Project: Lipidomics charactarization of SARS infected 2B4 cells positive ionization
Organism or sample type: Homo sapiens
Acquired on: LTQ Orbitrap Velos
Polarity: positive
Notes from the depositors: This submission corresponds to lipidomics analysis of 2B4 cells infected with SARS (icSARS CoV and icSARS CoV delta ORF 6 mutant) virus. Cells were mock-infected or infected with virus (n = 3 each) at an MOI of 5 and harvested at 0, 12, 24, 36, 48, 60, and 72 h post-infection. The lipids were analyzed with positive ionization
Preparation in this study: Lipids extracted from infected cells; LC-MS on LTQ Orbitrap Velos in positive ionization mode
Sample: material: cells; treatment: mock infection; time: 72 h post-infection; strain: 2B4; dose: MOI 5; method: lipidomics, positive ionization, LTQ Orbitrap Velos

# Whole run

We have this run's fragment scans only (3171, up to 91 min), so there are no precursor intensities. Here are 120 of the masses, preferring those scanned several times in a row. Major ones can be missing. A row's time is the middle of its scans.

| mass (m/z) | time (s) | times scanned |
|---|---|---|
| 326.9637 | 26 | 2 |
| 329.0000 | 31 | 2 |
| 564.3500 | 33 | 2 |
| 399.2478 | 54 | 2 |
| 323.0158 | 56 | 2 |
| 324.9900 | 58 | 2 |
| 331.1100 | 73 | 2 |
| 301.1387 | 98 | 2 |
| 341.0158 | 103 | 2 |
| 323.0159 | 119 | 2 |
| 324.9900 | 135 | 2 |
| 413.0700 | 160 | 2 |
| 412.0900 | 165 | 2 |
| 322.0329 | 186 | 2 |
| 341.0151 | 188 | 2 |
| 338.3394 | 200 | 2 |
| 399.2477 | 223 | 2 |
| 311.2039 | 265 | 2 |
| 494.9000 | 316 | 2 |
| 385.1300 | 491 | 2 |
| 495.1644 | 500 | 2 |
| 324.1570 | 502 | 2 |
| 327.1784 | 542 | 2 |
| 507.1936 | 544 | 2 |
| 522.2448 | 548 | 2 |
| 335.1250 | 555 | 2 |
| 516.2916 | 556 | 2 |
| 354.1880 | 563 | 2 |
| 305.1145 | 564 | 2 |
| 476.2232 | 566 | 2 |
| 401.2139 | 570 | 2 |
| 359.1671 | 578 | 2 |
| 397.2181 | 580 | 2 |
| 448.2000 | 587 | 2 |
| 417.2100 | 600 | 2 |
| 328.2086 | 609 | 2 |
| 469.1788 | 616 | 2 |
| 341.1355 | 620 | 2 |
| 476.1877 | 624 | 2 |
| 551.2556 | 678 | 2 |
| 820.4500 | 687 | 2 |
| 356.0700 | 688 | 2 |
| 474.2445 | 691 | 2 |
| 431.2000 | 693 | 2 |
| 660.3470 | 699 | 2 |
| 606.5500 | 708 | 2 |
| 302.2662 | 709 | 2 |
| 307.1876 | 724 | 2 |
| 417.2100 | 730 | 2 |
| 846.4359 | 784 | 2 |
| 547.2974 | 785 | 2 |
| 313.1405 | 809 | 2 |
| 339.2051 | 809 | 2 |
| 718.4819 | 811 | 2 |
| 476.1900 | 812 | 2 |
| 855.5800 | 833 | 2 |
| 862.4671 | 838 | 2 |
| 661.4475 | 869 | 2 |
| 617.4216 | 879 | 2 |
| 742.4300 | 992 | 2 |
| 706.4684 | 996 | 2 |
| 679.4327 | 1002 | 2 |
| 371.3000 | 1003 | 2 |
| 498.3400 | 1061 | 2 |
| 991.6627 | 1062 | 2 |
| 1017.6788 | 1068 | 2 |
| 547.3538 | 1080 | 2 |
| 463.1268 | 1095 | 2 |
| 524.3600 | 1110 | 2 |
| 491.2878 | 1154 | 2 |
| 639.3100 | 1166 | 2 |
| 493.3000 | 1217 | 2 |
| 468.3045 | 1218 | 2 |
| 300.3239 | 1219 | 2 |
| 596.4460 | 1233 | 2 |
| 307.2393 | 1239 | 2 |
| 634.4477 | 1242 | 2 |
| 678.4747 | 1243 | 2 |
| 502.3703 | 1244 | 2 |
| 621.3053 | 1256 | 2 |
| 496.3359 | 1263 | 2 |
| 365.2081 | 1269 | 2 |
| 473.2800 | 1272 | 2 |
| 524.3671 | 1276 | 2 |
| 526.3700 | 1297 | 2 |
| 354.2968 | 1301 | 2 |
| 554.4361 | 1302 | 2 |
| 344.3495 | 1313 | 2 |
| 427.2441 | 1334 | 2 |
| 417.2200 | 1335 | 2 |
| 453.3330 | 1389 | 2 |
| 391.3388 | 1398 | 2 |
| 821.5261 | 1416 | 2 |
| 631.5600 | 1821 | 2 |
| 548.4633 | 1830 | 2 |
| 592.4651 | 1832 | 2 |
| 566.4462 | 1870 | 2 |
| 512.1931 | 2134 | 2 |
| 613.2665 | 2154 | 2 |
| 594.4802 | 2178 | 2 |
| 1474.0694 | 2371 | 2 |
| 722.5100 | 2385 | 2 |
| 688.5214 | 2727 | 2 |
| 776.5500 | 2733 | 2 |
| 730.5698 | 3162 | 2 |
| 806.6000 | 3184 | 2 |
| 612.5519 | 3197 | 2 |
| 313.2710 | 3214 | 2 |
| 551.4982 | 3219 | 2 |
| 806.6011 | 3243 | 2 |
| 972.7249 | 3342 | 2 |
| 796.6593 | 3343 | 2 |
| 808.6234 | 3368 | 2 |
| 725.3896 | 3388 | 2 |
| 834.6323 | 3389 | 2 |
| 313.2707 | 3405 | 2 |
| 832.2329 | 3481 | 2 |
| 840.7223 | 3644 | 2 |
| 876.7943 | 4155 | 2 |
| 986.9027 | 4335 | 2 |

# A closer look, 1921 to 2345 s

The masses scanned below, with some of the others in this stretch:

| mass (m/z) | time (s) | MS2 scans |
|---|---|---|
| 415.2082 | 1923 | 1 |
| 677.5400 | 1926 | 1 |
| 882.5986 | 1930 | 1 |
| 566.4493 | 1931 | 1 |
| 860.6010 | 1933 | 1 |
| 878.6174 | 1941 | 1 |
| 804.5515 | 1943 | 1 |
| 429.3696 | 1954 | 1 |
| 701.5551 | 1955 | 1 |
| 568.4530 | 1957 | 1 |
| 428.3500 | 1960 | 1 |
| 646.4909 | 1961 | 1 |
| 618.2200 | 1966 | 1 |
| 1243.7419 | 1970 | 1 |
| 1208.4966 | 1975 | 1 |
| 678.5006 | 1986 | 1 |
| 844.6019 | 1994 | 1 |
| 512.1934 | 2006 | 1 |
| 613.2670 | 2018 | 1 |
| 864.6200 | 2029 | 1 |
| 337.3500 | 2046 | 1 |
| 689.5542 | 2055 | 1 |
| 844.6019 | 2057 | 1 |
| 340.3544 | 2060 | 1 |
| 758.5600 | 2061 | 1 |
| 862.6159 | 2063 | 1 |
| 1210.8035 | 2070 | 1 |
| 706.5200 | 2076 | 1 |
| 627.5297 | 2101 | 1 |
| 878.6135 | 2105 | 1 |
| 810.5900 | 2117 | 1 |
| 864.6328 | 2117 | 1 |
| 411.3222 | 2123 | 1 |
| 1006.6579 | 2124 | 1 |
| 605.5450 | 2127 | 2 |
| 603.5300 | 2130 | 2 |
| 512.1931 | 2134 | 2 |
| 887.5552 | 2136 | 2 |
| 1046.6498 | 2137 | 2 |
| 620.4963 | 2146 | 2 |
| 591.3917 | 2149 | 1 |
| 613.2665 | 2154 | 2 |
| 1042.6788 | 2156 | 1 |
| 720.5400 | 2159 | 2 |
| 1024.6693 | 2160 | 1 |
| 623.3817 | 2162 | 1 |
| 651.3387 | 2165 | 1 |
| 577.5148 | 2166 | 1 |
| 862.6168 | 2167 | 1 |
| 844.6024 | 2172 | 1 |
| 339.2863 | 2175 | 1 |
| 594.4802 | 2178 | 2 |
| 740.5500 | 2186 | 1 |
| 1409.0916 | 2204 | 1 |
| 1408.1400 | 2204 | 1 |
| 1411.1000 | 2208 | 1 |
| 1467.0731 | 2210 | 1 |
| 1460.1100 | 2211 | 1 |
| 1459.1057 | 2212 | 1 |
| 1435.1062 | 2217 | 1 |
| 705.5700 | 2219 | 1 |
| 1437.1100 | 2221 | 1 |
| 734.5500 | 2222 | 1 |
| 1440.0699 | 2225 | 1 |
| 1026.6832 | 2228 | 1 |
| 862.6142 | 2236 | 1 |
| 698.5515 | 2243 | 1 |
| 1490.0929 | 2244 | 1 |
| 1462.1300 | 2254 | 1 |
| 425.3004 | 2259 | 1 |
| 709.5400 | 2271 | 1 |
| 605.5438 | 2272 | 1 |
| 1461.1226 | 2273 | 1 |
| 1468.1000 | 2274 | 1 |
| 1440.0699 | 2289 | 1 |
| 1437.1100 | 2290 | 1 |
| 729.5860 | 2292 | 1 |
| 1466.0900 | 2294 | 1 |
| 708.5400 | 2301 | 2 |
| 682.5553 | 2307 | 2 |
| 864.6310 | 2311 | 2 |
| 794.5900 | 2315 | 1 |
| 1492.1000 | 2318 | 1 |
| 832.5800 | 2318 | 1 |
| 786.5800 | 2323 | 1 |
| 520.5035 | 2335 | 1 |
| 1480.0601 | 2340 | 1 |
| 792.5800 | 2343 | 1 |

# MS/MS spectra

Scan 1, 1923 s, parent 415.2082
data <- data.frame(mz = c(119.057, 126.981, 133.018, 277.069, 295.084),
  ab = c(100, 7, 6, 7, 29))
Tentative composition C24H31O6+. This scan alone may not settle the call. Some main peaks are unassigned, so the spectrum may be mixed.

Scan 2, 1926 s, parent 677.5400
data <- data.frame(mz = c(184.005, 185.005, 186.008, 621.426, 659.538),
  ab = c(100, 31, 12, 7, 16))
Tentative composition C43H74NaO4+. This ion alone may not settle the call. Some main peaks are unassigned, so the spectrum may be mixed.

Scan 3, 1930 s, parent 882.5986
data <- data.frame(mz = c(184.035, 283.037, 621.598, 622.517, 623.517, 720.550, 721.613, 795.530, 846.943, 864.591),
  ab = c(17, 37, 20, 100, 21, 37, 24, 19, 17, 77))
Losses from the precursor: H2O to 864.591, C6H10O5 to 720.550. No confident formula. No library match.

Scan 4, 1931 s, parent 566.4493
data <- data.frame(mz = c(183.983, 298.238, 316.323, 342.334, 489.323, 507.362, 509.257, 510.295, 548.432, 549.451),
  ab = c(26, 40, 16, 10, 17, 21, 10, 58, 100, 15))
The ion is C30H65NO6P+. This scan alone may not settle the call.

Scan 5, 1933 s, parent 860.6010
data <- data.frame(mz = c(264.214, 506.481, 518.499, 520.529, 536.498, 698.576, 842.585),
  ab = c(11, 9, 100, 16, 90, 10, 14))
Tentative composition C46H86NO13+.

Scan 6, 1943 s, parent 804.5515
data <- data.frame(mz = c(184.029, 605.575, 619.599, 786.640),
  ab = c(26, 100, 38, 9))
Tentative composition C46H79NO8P+. This scan alone may not settle the call.

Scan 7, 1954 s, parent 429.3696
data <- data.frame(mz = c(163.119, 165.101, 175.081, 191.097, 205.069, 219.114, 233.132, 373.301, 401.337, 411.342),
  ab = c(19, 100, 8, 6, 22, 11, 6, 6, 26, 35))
Tentative composition C29H49O2+. This scan alone may not settle the call. Some main peaks are unassigned, so the spectrum may be mixed.

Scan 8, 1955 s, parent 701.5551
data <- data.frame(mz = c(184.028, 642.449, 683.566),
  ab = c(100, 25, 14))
Tentative composition C39H78N2O6P+. This scan alone may not settle the call.

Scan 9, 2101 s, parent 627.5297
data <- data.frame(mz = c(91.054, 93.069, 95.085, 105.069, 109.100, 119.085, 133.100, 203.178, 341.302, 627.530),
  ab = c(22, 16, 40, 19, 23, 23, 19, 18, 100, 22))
Ion C41H71O4+, likely [M+H-H2O]+ of C41H72O5; structure open. (p = 0.95). Likely class: Glycerolipids.
Peaks: 91.054 C7H7+; 93.069 C7H9+; 95.085 C7H11+; 105.069 C8H9+; 109.100 C8H13+; 119.085 C9H11+; 133.100 C10H13+; 203.178 C15H23+; 341.302 C21H41O3+; 627.530 C41H71O4+ (precursor)

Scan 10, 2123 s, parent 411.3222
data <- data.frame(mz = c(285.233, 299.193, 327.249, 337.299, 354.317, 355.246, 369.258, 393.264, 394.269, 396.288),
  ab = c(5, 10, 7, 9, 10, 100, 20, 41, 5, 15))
Tentative composition C28H43O2+. This scan alone may not settle the call.

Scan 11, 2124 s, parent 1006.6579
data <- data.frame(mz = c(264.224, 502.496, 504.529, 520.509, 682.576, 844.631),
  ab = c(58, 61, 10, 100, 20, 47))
Tentative composition C52H96NO17+. Some main peaks are unassigned, so the spectrum may be mixed.

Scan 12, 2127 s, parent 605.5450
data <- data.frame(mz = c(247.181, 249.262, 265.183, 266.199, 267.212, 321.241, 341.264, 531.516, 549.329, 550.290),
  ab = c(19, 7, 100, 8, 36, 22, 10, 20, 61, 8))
The ion is C39H73O4+. This scan alone may not settle the call.

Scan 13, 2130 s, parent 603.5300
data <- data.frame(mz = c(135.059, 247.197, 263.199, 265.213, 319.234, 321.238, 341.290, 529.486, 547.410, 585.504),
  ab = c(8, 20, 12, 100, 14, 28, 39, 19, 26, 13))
Tentative composition C39H71O4+. Some main peaks are unassigned, so the spectrum may be mixed.

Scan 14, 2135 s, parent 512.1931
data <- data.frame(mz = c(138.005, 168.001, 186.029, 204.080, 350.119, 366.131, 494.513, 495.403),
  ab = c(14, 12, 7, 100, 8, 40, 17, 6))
[M+H-H2O]+ of C20H35NO15; a weak lead is globo-H, CC(=O)NC1C(O)OC(CO)C(O)C1OC1OC(CO)C(O)C(O)C1OC1OC(C)C(O)C(O)C1O or something close to it. (p = 0.52). Likely class: Organooxygen compounds. This scan alone may not settle the call.
Candidates for C20H35NO15 [M+H-H2O]+, with the chance of each: globo-H, CC(=O)NC1C(O)OC(CO)C(O)C1OC1OC(CO)C(O)C(O)C1OC1OC(C)C(O)C(O)C1O (28%); Glycan Le-X Trisaccharide, CC(=O)NC1C(O)OC(CO)C(OC2OC(CO)C(O)C(O)C2O)C1OC1OC(C)C(O)C(O)C1O (7%); Glycan Le-A Trisaccharide, CC(=O)NC1C(O)OC(CO)C(OC2OC(C)C(O)C(O)C2O)C1OC1OC(CO)C(O)C(O)C1O (5%); none of these (60%)
Peaks: 204.080 C15H10N+; 350.119 C17H20NO7+

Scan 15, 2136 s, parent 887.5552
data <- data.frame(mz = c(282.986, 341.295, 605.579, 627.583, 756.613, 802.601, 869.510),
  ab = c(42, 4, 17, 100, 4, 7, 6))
The ion is C45H85NaO13P+. This scan alone may not settle the call.

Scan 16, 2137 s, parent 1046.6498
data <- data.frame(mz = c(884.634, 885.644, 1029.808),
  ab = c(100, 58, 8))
Ion C52H97NNaO18+, likely [M+Na]+ of C52H97NO18; structure open. This scan alone may not settle the call. (p = 0.78).
Candidates for C52H97NO18 [M+Na]+, with the chance of each: CCCCCCCCCCCCCC=CC(O)C(COC1OC(CO)C(OC2OC(CO)C(OC3OC(CO)C(O)C(O)C3O)C(O)C2O)C(O)C1O)NC(=O)CCCCCCCCCCCCCCC (8%); iGb3Cer d18:1/16:0, CCCCCCCCCCCCCC=CC(O)C(COC1OC(CO)C(OC2OC(CO)C(O)C(OC3OC(CO)C(O)C(O)C3O)C2O)C(O)C1O)NC(=O)CCCCCCCCCCCCCCC (5%); none of these (87%)
Peaks: 884.634 C47H91NNaO12+ (loss of C5H6O6); 885.644 C46H93O15+ (loss of C6H4NNaO3)

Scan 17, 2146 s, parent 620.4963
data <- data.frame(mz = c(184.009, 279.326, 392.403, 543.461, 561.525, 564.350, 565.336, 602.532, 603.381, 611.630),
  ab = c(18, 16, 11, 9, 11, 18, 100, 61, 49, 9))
The ion is C34H71NO6P+. This scan alone may not settle the call.

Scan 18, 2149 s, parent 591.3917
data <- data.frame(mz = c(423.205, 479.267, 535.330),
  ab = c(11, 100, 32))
Ion C38H56O3P+, likely [M+H]+ of C38H55O3P; structure open. (p = 0.82). Likely class: Benzene and substituted derivatives.
Candidates for C38H55O3P [M+H]+, with the chance of each: (4-tert-butylphenyl) bis(2,4-ditert-butylphenyl) phosphite, CC(C)(C)c1ccc(OP(Oc2ccc(C(C)(C)C)cc2C(C)(C)C)Oc2ccc(C(C)(C)C)cc2C(C)(C)C)cc1 (12%); none of these (88%)
Peaks: 423.205 C26H32O3P+ (loss of C12H24); 479.267 C30H40O3P+ (loss of C8H16); 535.330 C34H48O3P+ (loss of C4H8)

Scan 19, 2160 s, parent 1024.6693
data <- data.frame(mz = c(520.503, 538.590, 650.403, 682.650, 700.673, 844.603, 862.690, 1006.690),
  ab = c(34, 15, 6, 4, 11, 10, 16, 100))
Ion C52H98NO18+, likely [M+H]+ of C52H97NO18; structure open. Some main peaks are unassigned, so the spectrum may be mixed.

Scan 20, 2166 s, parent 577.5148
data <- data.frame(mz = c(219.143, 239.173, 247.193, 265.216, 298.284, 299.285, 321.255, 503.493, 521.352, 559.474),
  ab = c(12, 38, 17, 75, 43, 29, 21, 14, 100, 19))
Tentative composition C37H69O4+. This scan alone may not settle the call.

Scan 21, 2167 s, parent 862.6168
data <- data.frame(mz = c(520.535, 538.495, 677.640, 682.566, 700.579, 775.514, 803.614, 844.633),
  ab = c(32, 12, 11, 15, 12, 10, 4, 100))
Tentative composition C46H88NO13+. This scan alone may not settle the call. Some main peaks are unassigned, so the spectrum may be mixed.

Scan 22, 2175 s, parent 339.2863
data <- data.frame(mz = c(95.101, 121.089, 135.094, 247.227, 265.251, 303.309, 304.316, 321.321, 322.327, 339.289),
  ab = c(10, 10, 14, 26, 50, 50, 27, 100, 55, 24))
The ion is C21H39O3+. This scan alone may not settle the call. Some main peaks are unassigned, so the spectrum may be mixed.

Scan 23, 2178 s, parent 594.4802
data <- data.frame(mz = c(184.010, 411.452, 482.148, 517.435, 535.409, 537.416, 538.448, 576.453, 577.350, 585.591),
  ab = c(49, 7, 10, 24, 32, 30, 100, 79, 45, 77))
The ion is C32H69NO6P+. This scan alone may not settle the call.

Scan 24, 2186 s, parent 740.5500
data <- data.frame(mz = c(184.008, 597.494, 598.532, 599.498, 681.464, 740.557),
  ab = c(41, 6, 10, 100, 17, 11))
Tentative composition C42H79NO7P+. This scan alone may not settle the call. (p = 0.55).
Peaks: 597.494 C36H70O4P+ (loss of C6H9NO3); 599.498 C39H67O4+; 740.557 C42H79NO7P+ (precursor)

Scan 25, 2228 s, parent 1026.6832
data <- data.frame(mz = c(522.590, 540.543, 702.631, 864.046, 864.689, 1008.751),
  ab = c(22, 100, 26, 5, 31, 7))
Tentative composition C52H100NO18+. This scan alone may not settle the call. Some main peaks are unassigned, so the spectrum may be mixed.

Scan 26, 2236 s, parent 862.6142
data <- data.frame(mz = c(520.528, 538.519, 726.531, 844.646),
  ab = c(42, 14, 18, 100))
Tentative composition C46H88NO13+. This scan alone may not settle the call. Some main peaks are unassigned, so the spectrum may be mixed.

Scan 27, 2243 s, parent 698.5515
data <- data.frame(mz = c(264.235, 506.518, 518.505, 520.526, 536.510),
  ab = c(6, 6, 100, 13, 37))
Likely inorganic or metal-containing ion. (p = 0.80)

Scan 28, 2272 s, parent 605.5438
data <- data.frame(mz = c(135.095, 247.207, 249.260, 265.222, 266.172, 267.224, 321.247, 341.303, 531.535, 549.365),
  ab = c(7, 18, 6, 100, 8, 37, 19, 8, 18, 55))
Tentative composition C39H73O4+. This scan alone may not settle the call.

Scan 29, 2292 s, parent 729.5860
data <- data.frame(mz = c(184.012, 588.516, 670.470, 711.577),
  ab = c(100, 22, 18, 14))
Tentative composition C41H82N2O6P+. This scan alone may not settle the call. (p = 0.72).
Peaks: 711.577 C41H80N2O5P+ (loss of H2O)

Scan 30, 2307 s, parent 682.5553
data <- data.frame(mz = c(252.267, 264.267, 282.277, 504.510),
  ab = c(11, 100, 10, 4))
Probably HexCer 34:1;O2, C40H77NO8, as [M+H-H2O]+. (p = 0.81).
Peaks: 252.267 C17H34N+; 264.267 C18H34N+; 282.277 C18H36NO+; 504.510 C34H66NO+ (loss of C6H10O6)

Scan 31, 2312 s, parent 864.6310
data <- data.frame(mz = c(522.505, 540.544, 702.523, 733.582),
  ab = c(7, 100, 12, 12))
Ion C46H90NO13+, likely [M+H]+ of C46H89NO13; structure open. (p = 0.92). Likely class: Sphingolipids. This scan alone may not settle the call.
Peaks: 733.582 C44H79NO7+•

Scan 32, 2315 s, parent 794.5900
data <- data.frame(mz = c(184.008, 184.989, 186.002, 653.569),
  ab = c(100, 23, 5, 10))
Tentative composition C46H83NO7P+. The selected precursor is its M+2 isotope peak.

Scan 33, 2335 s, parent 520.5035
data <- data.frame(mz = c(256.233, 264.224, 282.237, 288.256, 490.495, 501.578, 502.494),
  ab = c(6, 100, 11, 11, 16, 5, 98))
Tentative composition C34H66NO2+. This scan alone may not settle the call. Some main peaks are unassigned, so the spectrum may be mixed.

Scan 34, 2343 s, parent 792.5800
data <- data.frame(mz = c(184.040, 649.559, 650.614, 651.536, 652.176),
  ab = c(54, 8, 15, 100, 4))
Tentative composition C46H83NO7P+. This scan alone may not settle the call.

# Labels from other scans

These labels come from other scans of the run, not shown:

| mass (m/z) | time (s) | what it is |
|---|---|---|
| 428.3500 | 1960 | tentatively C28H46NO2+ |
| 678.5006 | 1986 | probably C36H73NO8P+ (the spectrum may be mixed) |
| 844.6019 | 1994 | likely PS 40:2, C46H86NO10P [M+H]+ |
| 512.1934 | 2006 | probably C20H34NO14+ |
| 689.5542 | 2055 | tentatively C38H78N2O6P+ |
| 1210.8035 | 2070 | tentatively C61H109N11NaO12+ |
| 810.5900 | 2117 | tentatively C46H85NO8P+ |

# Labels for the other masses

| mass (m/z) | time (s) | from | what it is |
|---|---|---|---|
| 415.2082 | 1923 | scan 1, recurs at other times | tentatively C24H31O6+ (the spectrum may be mixed) (perhaps background, or a peak's tail) |
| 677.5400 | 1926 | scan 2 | tentatively C43H74NaO4+ (the spectrum may be mixed) |
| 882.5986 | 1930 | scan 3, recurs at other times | no label (perhaps background, or a peak's tail) |
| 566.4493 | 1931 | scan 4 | probably C30H65NO6P+ |
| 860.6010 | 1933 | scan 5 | tentatively C46H86NO13+ |
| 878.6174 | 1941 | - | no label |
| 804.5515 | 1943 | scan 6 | tentatively C46H79NO8P+ |
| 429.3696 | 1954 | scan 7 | tentatively C29H49O2+ (the spectrum may be mixed) |
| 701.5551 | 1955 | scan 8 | tentatively C39H78N2O6P+ |
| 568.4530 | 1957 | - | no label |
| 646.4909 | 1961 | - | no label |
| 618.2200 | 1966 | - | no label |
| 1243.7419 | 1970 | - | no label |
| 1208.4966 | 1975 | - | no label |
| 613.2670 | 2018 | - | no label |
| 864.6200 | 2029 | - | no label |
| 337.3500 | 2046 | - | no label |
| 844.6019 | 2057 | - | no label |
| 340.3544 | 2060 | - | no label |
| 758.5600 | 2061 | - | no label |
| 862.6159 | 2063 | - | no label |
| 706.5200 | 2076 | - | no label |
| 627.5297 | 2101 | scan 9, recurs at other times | probably C41H72O5 [M+H-H2O]+ (perhaps background, or a peak's tail) |
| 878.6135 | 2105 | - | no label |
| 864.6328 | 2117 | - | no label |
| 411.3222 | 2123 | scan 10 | tentatively C28H43O2+ |
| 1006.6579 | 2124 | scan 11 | tentatively C52H96NO17+ (the spectrum may be mixed) |
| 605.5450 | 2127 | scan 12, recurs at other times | probably C39H73O4+ (perhaps background, or a peak's tail) |
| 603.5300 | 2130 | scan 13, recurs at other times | tentatively C39H71O4+ (the spectrum may be mixed) (perhaps background, or a peak's tail) |
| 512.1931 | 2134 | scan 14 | tentatively globo-H or an isomer, C20H35NO15 [M+H-H2O]+ |
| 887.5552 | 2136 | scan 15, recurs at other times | probably C45H85NaO13P+ (perhaps background, or a peak's tail) |
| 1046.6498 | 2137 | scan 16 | probably C52H97NO18 [M+Na]+ |
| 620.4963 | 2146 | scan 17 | probably C34H71NO6P+ |
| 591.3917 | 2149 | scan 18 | probably C38H55O3P [M+H]+ |
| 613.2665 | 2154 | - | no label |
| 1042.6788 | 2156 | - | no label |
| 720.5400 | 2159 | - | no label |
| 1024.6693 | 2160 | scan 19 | probably C52H97NO18 [M+H]+ (the spectrum may be mixed) |
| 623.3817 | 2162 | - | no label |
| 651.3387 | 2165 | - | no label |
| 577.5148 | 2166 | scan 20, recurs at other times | tentatively C37H69O4+ (perhaps background, or a peak's tail) |
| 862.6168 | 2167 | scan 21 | tentatively C46H88NO13+ (the spectrum may be mixed) |
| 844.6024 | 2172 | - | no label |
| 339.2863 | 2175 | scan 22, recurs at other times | probably C21H39O3+ (the spectrum may be mixed) (perhaps background, or a peak's tail) |
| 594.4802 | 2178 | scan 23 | probably C32H69NO6P+ |
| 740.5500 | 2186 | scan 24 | tentatively C42H79NO7P+ |
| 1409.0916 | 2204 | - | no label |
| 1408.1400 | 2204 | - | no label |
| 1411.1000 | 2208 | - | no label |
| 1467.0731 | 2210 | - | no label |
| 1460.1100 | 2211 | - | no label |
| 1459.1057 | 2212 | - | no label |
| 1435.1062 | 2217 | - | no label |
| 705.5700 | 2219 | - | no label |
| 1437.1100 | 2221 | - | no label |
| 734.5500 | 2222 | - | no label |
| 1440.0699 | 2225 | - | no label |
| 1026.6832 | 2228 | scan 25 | tentatively C52H100NO18+ (the spectrum may be mixed) |
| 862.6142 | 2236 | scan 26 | tentatively C46H88NO13+ (the spectrum may be mixed) |
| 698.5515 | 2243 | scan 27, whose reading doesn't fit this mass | no label |
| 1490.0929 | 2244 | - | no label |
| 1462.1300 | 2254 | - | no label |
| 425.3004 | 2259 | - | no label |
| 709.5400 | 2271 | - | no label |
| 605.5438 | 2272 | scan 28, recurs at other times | tentatively C39H73O4+ (perhaps background, or a peak's tail) |
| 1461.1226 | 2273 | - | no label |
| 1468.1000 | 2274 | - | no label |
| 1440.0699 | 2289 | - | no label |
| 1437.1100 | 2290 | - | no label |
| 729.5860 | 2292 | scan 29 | tentatively C41H82N2O6P+ |
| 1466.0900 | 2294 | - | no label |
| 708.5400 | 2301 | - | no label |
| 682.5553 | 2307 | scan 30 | likely HexCer 34:1;O2, C40H77NO8 [M+H-H2O]+ |
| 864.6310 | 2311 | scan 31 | probably C46H89NO13 [M+H]+ |
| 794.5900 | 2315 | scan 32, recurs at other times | perhaps an isotope peak of C46H83NO7P+ (perhaps background, or a peak's tail) |
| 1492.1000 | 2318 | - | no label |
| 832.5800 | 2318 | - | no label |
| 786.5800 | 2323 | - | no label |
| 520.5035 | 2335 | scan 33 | tentatively C34H66NO2+ (the spectrum may be mixed) |
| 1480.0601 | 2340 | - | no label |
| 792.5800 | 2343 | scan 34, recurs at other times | tentatively C46H83NO7P+ (perhaps background, or a peak's tail) |